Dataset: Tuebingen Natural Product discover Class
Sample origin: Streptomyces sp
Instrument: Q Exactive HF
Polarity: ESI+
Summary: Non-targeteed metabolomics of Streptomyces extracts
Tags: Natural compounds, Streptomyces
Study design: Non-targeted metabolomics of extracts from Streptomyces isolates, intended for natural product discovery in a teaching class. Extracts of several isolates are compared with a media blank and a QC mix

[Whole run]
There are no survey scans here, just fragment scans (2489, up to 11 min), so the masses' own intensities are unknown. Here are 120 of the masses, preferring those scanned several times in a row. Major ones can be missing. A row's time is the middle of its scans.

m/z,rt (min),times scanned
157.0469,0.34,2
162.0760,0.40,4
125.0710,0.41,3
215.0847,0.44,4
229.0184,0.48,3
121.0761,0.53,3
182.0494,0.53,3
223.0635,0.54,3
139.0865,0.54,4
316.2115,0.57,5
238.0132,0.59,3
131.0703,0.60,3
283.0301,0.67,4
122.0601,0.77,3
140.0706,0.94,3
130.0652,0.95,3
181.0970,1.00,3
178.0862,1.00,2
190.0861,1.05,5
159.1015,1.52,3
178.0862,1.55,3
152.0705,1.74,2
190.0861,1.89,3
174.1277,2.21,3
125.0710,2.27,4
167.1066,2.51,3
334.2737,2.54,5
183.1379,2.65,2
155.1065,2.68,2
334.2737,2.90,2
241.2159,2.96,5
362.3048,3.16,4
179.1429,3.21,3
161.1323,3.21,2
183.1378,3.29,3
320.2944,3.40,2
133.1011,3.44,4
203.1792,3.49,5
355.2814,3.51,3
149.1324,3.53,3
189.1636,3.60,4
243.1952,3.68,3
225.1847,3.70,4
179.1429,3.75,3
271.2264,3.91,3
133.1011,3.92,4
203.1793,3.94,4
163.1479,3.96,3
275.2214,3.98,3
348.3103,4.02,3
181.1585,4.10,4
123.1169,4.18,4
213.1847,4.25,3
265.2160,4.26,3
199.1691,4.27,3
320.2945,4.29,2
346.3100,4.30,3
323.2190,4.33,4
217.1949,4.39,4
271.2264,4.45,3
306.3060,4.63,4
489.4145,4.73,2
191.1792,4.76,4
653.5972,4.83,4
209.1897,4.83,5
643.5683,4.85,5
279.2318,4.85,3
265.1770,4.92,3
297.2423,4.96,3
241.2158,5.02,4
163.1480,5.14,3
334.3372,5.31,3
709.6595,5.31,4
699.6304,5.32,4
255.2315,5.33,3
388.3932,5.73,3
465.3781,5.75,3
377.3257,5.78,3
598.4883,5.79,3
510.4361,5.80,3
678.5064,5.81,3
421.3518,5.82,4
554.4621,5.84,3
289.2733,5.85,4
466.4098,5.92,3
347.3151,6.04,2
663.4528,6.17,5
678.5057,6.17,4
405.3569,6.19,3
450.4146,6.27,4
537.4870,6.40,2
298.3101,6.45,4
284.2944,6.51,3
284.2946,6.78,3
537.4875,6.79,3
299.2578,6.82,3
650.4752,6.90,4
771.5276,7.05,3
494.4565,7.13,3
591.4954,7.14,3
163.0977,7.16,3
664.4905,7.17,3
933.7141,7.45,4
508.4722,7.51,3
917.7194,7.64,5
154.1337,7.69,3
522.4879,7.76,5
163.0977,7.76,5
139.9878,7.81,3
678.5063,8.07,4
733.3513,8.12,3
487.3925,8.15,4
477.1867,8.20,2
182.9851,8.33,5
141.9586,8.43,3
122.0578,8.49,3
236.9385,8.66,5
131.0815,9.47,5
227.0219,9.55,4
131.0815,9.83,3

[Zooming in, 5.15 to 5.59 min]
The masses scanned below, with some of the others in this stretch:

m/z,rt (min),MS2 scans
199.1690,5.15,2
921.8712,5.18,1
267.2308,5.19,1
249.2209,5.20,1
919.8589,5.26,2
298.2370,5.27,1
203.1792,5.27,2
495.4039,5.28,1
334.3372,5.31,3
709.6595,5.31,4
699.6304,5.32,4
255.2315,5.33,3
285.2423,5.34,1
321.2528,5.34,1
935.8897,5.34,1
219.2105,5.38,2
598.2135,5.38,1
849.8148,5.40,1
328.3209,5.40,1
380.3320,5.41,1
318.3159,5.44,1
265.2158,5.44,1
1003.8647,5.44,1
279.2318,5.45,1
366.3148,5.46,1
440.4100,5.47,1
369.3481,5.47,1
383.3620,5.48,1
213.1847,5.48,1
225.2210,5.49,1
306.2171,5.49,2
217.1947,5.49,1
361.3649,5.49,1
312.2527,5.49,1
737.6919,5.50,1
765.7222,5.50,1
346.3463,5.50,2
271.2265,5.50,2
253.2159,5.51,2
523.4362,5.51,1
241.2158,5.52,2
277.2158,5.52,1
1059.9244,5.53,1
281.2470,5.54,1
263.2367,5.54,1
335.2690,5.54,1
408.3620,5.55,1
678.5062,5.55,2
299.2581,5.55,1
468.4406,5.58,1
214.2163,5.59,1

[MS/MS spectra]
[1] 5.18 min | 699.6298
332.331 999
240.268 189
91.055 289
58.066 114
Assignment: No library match. No formula scored well. By mass alone: 91.055 C7H7+, 58.066 C3H8N+. Commonly read as 91.055 (benzyl or tropylium), though other structures fit.

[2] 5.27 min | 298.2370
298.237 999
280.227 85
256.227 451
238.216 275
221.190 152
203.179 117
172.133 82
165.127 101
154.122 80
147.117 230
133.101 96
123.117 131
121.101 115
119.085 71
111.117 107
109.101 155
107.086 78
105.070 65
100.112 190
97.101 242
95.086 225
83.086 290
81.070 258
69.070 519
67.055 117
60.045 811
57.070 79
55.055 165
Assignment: The ion is C17H32NO3+.
Peak assignments:
- 55.055 = C4H7+
- 57.070 = C4H9+
- 60.045 = C2H6NO+
- 67.055 = C5H7+
- 69.070 = C5H9+
- 81.070 = C6H9+
- 83.086 = C6H11+
- 95.086 = C7H11+
- 97.101 = C7H13+
- 100.112 = C6H14N+
- 105.070 = C8H9+
- 107.086 = C8H11+
- 109.101 = C8H13+
- 111.117 = C8H15+
- 119.085 = C9H11+
- 121.101 = C9H13+
- 123.117 = C9H15+
- 133.101 = C10H13+
- 147.117 = C11H15+
- 154.122 = C9H16NO+
- 165.127 = C11H17O+
- 172.133 = C9H18NO2+
- 203.179 = C15H23+
- 221.190 = C15H25O+ (C2H7NO2 lost)
- 238.216 = C15H28NO+ (C2H4O2 lost)
- 280.227 = C17H30NO2+ (H2O lost)
- 298.237 = C17H32NO3+ precursor

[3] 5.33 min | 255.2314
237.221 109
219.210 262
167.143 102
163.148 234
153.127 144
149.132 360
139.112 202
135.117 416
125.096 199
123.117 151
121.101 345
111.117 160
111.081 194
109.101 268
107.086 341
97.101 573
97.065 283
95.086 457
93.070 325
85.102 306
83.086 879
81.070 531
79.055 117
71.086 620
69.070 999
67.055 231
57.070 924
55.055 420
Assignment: The ion is C16H31O2+. Class: Fatty Acyls.
Peak assignments:
- 55.055 = C4H7+
- 57.070 = C4H9+
- 67.055 = C5H7+
- 69.070 = C5H9+
- 71.086 = C5H11+
- 79.055 = C6H7+
- 81.070 = C6H9+
- 83.086 = C6H11+
- 85.102 = C6H13+
- 93.070 = C7H9+
- 95.086 = C7H11+
- 97.065 = C6H9O+
- 97.101 = C7H13+
- 107.086 = C8H11+
- 109.101 = C8H13+
- 111.081 = C7H11O+
- 111.117 = C8H15+
- 121.101 = C9H13+
- 123.117 = C9H15+
- 125.096 = C8H13O+
- 135.117 = C10H15+
- 139.112 = C9H15O+
- 153.127 = C10H17O+
- 167.143 = C11H19O+ (C5H12O lost)
- 219.210 = C16H27+ (2 H2O lost)
- 237.221 = C16H29O+ (H2O lost)

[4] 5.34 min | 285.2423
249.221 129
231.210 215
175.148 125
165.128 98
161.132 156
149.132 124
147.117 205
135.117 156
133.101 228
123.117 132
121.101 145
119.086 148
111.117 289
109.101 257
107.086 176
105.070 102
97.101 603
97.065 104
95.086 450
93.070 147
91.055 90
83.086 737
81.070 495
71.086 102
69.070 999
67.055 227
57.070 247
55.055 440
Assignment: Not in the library, but it fragments like Methyl 12-hydroxyoctadecanoate (CCCCCCC(O)CCCCCCCCCCC(=O)OC) offset by -30.0470 = -C2H6. Likely C17H32O3, observed as [M+H]+. The formula is firmer than the structure.
Peak assignments:
- 55.055 = C4H7+
- 57.070 = C4H9+
- 67.055 = C5H7+
- 69.070 = C5H9+
- 71.086 = C5H11+
- 81.070 = C6H9+
- 83.086 = C6H11+
- 91.055 = C7H7+
- 93.070 = C7H9+
- 95.086 = C7H11+
- 97.065 = C6H9O+
- 97.101 = C7H13+
- 105.070 = C8H9+
- 107.086 = C8H11+
- 109.101 = C8H13+
- 111.117 = C8H15+
- 119.086 = C9H11+
- 121.101 = C9H13+
- 123.117 = C9H15+
- 133.101 = C10H13+
- 135.117 = C10H15+
- 147.117 = C11H15+
- 149.132 = C11H17+

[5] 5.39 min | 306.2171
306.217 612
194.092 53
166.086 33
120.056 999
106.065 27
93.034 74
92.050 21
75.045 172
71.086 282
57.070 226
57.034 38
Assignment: Likely formula C17H27N3O2 ([M+H]+, ion C17H28N3O2+). Class: Benzotriazoles.
Possible structures for C17H27N3O2 [M+H]+ (probability):
- CCCCC(CC)COCC(O)Cn1nnc2ccccc21 (in silico) 0.15
- other 0.85
Peak assignments:
- 57.070 = C4H9+
- 71.086 = C5H11+
- 75.045 = C3H7O2+
- 93.034 = C6H5O+
- 120.056 = C6H6N3+
- 194.092 = C9H12N3O2+
- 306.217 = C17H28N3O2+ precursor

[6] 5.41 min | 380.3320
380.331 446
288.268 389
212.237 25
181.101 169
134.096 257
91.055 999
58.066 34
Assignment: Likely formula C27H42N ([M]+, ion C27H42N+). Class: Benzene and substituted derivatives.
Possible structures for C27H42N [M]+ (probability):
- dibenzyl-dodecyl-methylazanium, CCCCCCCCCCCC[N+](C)(Cc1ccccc1)Cc1ccccc1 0.48
- other 0.52
Peak assignments:
- 91.055 = C7H7+
- 134.096 = C9H12N+
- 181.101 = C14H13+
- 380.331 = C27H42N+ precursor

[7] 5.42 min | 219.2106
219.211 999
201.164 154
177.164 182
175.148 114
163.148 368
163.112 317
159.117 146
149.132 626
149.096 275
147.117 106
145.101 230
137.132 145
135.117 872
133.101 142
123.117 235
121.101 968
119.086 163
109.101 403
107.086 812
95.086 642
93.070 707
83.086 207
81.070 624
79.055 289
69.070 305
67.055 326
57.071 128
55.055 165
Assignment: The ion is C16H27+.
Peak assignments:
- 55.055 = C4H7+
- 57.071 = C4H9+
- 67.055 = C5H7+
- 69.070 = C5H9+
- 79.055 = C6H7+
- 81.070 = C6H9+
- 83.086 = C6H11+
- 93.070 = C7H9+
- 95.086 = C7H11+
- 107.086 = C8H11+
- 109.101 = C8H13+
- 119.086 = C9H11+
- 121.101 = C9H13+ (C7H14 lost)
- 123.117 = C9H15+ (C7H12 lost)
- 133.101 = C10H13+ (C6H14 lost)
- 135.117 = C10H15+ (C6H12 lost)
- 137.132 = C10H17+ (C6H10 lost)
- 147.117 = C11H15+ (C5H12 lost)
- 149.132 = C11H17+ (C5H10 lost)
- 163.148 = C12H19+ (C4H8 lost)
- 175.148 = C13H19+ (C3H8 lost)
- 177.164 = C13H21+ (C3H6 lost)
- 219.211 = C16H27+ precursor

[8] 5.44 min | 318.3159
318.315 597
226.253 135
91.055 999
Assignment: [M]+ of C22H40N; probably Benzalkonium, CCCCCCCCCCCCC[N+](C)(C)Cc1ccccc1 or a near isomer. Class: Benzene and substituted derivatives.
Peak assignments:
- 91.055 = C7H7+
- 226.253 = C15H32N+ (C7H8 lost)
- 318.315 = C22H40N+ precursor

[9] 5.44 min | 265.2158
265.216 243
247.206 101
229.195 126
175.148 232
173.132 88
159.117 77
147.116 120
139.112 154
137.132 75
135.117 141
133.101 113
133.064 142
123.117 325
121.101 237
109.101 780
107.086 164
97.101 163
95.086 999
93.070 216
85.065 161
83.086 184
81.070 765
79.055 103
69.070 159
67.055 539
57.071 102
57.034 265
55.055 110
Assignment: The ion is C17H29O2+. Class: Fatty Acyls.
Peak assignments:
- 55.055 = C4H7+
- 57.034 = C3H5O+
- 57.071 = C4H9+
- 67.055 = C5H7+
- 69.070 = C5H9+
- 79.055 = C6H7+
- 81.070 = C6H9+
- 83.086 = C6H11+
- 85.065 = C5H9O+
- 93.070 = C7H9+
- 95.086 = C7H11+
- 97.101 = C7H13+
- 107.086 = C8H11+
- 109.101 = C8H13+
- 121.101 = C9H13+
- 123.117 = C9H15+
- 133.064 = C9H9O+
- 133.101 = C10H13+
- 135.117 = C10H15+
- 137.132 = C10H17+
- 139.112 = C9H15O+
- 147.116 = C11H15+
- 175.148 = C13H19+ (C4H10O2 lost)
- 229.195 = C17H25+ (2 H2O lost)
- 247.206 = C17H27O+ (H2O lost)
- 265.216 = C17H29O2+ precursor

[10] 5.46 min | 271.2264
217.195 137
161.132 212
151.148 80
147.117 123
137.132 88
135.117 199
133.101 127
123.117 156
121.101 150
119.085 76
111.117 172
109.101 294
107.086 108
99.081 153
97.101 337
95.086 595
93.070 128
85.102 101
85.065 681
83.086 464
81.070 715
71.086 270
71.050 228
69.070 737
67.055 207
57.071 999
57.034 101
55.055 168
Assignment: The ion is C16H31O3+. Class: Fatty Acyls.
Peak assignments:
- 55.055 = C4H7+
- 57.034 = C3H5O+
- 57.071 = C4H9+
- 67.055 = C5H7+
- 69.070 = C5H9+
- 71.050 = C4H7O+
- 71.086 = C5H11+
- 81.070 = C6H9+
- 83.086 = C6H11+
- 85.065 = C5H9O+
- 85.102 = C6H13+
- 93.070 = C7H9+
- 95.086 = C7H11+
- 97.101 = C7H13+
- 99.081 = C6H11O+
- 107.086 = C8H11+
- 109.101 = C8H13+
- 111.117 = C8H15+
- 119.085 = C9H11+
- 121.101 = C9H13+
- 123.117 = C9H15+
- 133.101 = C10H13+
- 135.117 = C10H15+
- 137.132 = C10H17+
- 147.117 = C11H15+
- 151.148 = C11H19+
- 217.195 = C16H25+ (3 H2O lost)

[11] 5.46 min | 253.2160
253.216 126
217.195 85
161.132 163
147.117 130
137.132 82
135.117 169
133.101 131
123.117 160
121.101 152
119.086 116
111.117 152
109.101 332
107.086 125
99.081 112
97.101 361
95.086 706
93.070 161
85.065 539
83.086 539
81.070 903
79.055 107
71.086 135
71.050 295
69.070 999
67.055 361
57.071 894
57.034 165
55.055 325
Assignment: The ion is C16H29O2+. Class: Fatty Acyls.
Peak assignments:
- 55.055 = C4H7+
- 57.034 = C3H5O+
- 57.071 = C4H9+
- 67.055 = C5H7+
- 69.070 = C5H9+
- 71.050 = C4H7O+
- 71.086 = C5H11+
- 79.055 = C6H7+
- 81.070 = C6H9+
- 83.086 = C6H11+
- 85.065 = C5H9O+
- 93.070 = C7H9+
- 95.086 = C7H11+
- 97.101 = C7H13+
- 99.081 = C6H11O+
- 107.086 = C8H11+
- 109.101 = C8H13+
- 111.117 = C8H15+
- 119.086 = C9H11+
- 121.101 = C9H13+
- 123.117 = C9H15+
- 133.101 = C10H13+
- 135.117 = C10H15+
- 137.132 = C10H17+
- 217.195 = C16H25+ (2 H2O lost)
- 253.216 = C16H29O2+ precursor

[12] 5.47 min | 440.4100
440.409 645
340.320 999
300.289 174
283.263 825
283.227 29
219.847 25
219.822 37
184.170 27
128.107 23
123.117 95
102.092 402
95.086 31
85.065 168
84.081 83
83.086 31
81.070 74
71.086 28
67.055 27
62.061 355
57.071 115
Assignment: Likely formula C27H53NO3 ([M+H]+, ion C27H54NO3+).

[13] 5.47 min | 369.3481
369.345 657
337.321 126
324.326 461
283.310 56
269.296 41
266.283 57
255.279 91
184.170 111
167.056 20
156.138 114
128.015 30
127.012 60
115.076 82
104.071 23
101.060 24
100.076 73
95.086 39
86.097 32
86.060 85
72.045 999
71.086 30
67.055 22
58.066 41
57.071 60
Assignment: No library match. No formula scored well. By mass alone: 115.076 C6H11O2+, 100.076 C5H10NO+, 86.060 C4H8NO+, 72.045 C3H6NO+.

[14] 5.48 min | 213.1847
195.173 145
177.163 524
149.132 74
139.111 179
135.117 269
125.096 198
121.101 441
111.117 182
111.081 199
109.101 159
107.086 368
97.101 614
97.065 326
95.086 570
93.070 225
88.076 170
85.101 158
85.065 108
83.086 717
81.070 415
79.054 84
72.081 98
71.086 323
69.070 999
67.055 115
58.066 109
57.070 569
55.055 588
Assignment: Likely formula C13H24O2 ([M+H]+, ion C13H25O2+).
Peak assignments:
- 55.055 = C4H7+
- 57.070 = C4H9+
- 67.055 = C5H7+
- 69.070 = C5H9+
- 71.086 = C5H11+
- 79.054 = C6H7+
- 81.070 = C6H9+
- 83.086 = C6H11+
- 85.065 = C5H9O+
- 85.101 = C6H13+
- 93.070 = C7H9+
- 95.086 = C7H11+
- 97.065 = C6H9O+
- 97.101 = C7H13+
- 107.086 = C8H11+
- 109.101 = C8H13+
- 111.081 = C7H11O+
- 111.117 = C8H15+
- 125.096 = C8H13O+ (C5H12O lost)
- 135.117 = C10H15+
- 139.111 = C9H15O+ (C4H10O lost)
- 149.132 = C11H17+
- 177.163 = C13H21+ (2 H2O lost)

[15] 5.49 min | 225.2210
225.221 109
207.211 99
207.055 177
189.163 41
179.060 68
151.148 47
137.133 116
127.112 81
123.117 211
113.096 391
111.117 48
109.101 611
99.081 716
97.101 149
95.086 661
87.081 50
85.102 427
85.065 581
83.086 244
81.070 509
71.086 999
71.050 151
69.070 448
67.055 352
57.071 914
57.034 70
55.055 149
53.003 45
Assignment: The ion is C15H29O+.
Peak assignments:
- 55.055 = C4H7+
- 57.034 = C3H5O+
- 57.071 = C4H9+
- 67.055 = C5H7+
- 69.070 = C5H9+
- 71.050 = C4H7O+
- 71.086 = C5H11+
- 81.070 = C6H9+
- 83.086 = C6H11+
- 85.065 = C5H9O+
- 85.102 = C6H13+
- 87.081 = C5H11O+
- 95.086 = C7H11+
- 97.101 = C7H13+
- 99.081 = C6H11O+
- 109.101 = C8H13+
- 111.117 = C8H15+
- 113.096 = C7H13O+
- 123.117 = C9H15+
- 127.112 = C8H15O+ (C7H14 lost)
- 137.133 = C10H17+ (C5H12O lost)
- 151.148 = C11H19+ (C4H10O lost)
- 207.211 = C15H27+ (H2O lost)
- 225.221 = C15H29O+ precursor

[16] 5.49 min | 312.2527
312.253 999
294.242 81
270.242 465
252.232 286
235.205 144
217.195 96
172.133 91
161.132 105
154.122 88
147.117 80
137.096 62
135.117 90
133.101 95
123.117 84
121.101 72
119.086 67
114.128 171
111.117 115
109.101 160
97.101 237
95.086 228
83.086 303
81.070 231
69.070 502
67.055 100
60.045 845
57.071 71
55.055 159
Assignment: The ion is C18H34NO3+.
Peak assignments:
- 55.055 = C4H7+
- 57.071 = C4H9+
- 60.045 = C2H6NO+
- 67.055 = C5H7+
- 69.070 = C5H9+
- 81.070 = C6H9+
- 83.086 = C6H11+
- 95.086 = C7H11+
- 97.101 = C7H13+
- 109.101 = C8H13+
- 111.117 = C8H15+
- 114.128 = C7H16N+
- 119.086 = C9H11+
- 121.101 = C9H13+
- 123.117 = C9H15+
- 133.101 = C10H13+
- 135.117 = C10H15+
- 137.096 = C9H13O+
- 147.117 = C11H15+
- 154.122 = C9H16NO+
- 161.132 = C12H17+
- 172.133 = C9H18NO2+
- 217.195 = C16H25+
- 235.205 = C16H27O+ (C2H7NO2 lost)
- 252.232 = C16H30NO+ (C2H4O2 lost)
- 312.253 = C18H34NO3+ precursor

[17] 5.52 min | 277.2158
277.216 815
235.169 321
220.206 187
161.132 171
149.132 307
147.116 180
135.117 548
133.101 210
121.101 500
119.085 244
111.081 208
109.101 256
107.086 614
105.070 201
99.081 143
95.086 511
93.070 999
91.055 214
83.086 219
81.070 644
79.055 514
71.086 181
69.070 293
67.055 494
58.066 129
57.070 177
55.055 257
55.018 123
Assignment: The ion is C18H29O2+.
Peak assignments:
- 55.018 = C3H3O+
- 55.055 = C4H7+
- 57.070 = C4H9+
- 67.055 = C5H7+
- 69.070 = C5H9+
- 71.086 = C5H11+
- 79.055 = C6H7+
- 81.070 = C6H9+
- 83.086 = C6H11+
- 91.055 = C7H7+
- 93.070 = C7H9+
- 95.086 = C7H11+
- 99.081 = C6H11O+
- 105.070 = C8H9+
- 107.086 = C8H11+
- 109.101 = C8H13+
- 111.081 = C7H11O+
- 119.085 = C9H11+
- 121.101 = C9H13+
- 133.101 = C10H13+
- 135.117 = C10H15+
- 147.116 = C11H15+
- 149.132 = C11H17+
- 161.132 = C12H17+
- 277.216 = C18H29O2+ precursor

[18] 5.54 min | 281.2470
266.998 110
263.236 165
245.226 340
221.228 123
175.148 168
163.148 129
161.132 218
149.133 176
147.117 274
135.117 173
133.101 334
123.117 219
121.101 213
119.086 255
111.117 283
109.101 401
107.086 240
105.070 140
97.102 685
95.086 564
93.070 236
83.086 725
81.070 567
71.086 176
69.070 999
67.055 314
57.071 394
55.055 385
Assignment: The ion is C18H33O2+. Class: Fatty Acyls.
Peak assignments:
- 55.055 = C4H7+
- 57.071 = C4H9+
- 67.055 = C5H7+
- 69.070 = C5H9+
- 71.086 = C5H11+
- 81.070 = C6H9+
- 83.086 = C6H11+
- 93.070 = C7H9+
- 95.086 = C7H11+
- 97.102 = C7H13+
- 105.070 = C8H9+
- 107.086 = C8H11+
- 109.101 = C8H13+
- 111.117 = C8H15+
- 119.086 = C9H11+
- 121.101 = C9H13+
- 123.117 = C9H15+
- 133.101 = C10H13+
- 135.117 = C10H15+
- 147.117 = C11H15+
- 149.133 = C11H17+
- 163.148 = C12H19+
- 221.228 = C16H29+ (C2H4O2 lost)
- 245.226 = C18H29+ (2 H2O lost)

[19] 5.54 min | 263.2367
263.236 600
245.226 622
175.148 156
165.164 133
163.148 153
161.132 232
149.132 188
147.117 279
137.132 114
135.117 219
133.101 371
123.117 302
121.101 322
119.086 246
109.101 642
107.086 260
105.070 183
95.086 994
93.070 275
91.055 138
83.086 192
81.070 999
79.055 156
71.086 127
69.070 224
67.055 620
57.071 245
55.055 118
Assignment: The ion is C18H31O+. Class: Fatty Acyls.
Peak assignments:
- 55.055 = C4H7+
- 57.071 = C4H9+
- 67.055 = C5H7+
- 69.070 = C5H9+
- 71.086 = C5H11+
- 79.055 = C6H7+
- 81.070 = C6H9+
- 83.086 = C6H11+
- 91.055 = C7H7+
- 93.070 = C7H9+
- 95.086 = C7H11+
- 105.070 = C8H9+
- 107.086 = C8H11+
- 109.101 = C8H13+
- 119.086 = C9H11+
- 121.101 = C9H13+
- 123.117 = C9H15+
- 133.101 = C10H13+
- 135.117 = C10H15+
- 137.132 = C10H17+
- 147.117 = C11H15+
- 149.132 = C11H17+
- 161.132 = C12H17+
- 163.148 = C12H19+
- 165.164 = C12H21+ (C6H10O lost)
- 175.148 = C13H19+ (C5H12O lost)
- 245.226 = C18H29+ (H2O lost)
- 263.236 = C18H31O+ precursor

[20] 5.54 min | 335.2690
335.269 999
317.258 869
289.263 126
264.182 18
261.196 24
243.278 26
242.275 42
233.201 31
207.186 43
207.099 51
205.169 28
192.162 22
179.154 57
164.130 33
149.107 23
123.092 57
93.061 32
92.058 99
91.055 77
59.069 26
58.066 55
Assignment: The ion is C20H35N2O2+.

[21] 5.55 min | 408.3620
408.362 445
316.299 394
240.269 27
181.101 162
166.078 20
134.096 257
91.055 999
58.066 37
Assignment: Likely formula C29H46N ([M]+, ion C29H46N+). Class: Benzene and substituted derivatives.
Possible structures for C29H46N [M]+ (probability):
- CCCCCCCCCCCCCC[N+](C)(Cc1ccccc1)Cc1ccccc1 (in silico) 0.17
- other 0.83
Peak assignments:
- 91.055 = C7H7+
- 134.096 = C9H12N+
- 181.101 = C14H13+
- 408.362 = C29H46N+ precursor

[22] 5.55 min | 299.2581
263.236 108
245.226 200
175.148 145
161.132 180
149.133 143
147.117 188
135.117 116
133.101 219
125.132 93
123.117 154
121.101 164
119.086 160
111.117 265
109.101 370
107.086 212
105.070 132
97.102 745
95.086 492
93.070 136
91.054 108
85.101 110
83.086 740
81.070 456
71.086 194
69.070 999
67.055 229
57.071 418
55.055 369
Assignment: The ion is C18H35O3+.
Peak assignments:
- 55.055 = C4H7+
- 57.071 = C4H9+
- 67.055 = C5H7+
- 69.070 = C5H9+
- 71.086 = C5H11+
- 81.070 = C6H9+
- 83.086 = C6H11+
- 85.101 = C6H13+
- 91.054 = C7H7+
- 93.070 = C7H9+
- 95.086 = C7H11+
- 97.102 = C7H13+
- 105.070 = C8H9+
- 107.086 = C8H11+
- 109.101 = C8H13+
- 111.117 = C8H15+
- 119.086 = C9H11+
- 121.101 = C9H13+
- 123.117 = C9H15+
- 125.132 = C9H17+
- 133.101 = C10H13+
- 135.117 = C10H15+
- 147.117 = C11H15+
- 149.133 = C11H17+
- 161.132 = C12H17+
- 245.226 = C18H29+ (3 H2O lost)

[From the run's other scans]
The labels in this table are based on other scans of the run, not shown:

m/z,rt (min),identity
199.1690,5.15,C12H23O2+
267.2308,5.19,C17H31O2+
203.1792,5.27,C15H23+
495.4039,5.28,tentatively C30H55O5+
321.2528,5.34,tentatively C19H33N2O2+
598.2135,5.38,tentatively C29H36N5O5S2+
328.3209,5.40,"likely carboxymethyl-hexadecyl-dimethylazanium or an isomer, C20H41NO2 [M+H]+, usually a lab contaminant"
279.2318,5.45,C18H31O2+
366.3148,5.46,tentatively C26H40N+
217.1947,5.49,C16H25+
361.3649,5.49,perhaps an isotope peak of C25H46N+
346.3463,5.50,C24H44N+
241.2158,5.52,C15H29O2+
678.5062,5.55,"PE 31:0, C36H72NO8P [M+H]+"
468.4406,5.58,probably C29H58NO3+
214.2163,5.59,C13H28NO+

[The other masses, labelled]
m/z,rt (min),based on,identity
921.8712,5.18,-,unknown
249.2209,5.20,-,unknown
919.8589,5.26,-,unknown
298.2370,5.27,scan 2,C17H32NO3+
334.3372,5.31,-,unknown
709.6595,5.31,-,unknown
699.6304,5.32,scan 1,unknown
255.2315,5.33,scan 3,C16H31O2+
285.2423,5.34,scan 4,probably C17H32O3 [M+H]+
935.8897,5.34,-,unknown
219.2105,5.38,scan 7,C16H27+
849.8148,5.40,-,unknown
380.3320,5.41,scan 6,probably C27H42N [M]+
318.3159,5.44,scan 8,"likely Benzalkonium or an isomer, C22H40N [M]+, usually a lab contaminant"
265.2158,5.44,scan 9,C17H29O2+
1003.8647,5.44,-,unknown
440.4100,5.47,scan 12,probably C27H53NO3 [M+H]+
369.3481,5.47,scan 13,unknown
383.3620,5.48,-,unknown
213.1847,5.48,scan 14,probably C13H24O2 [M+H]+
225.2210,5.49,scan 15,C15H29O+
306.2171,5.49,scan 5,probably C17H27N3O2 [M+H]+
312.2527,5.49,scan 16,C18H34NO3+
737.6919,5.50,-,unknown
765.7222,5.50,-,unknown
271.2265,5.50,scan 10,C16H31O3+
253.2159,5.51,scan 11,C16H29O2+
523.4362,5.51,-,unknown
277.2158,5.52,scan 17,C18H29O2+
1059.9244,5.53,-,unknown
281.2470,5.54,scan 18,C18H33O2+
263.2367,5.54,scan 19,C18H31O+
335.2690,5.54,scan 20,probably C20H35N2O2+
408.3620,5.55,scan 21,probably C29H46N [M]+
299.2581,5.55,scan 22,C18H35O3+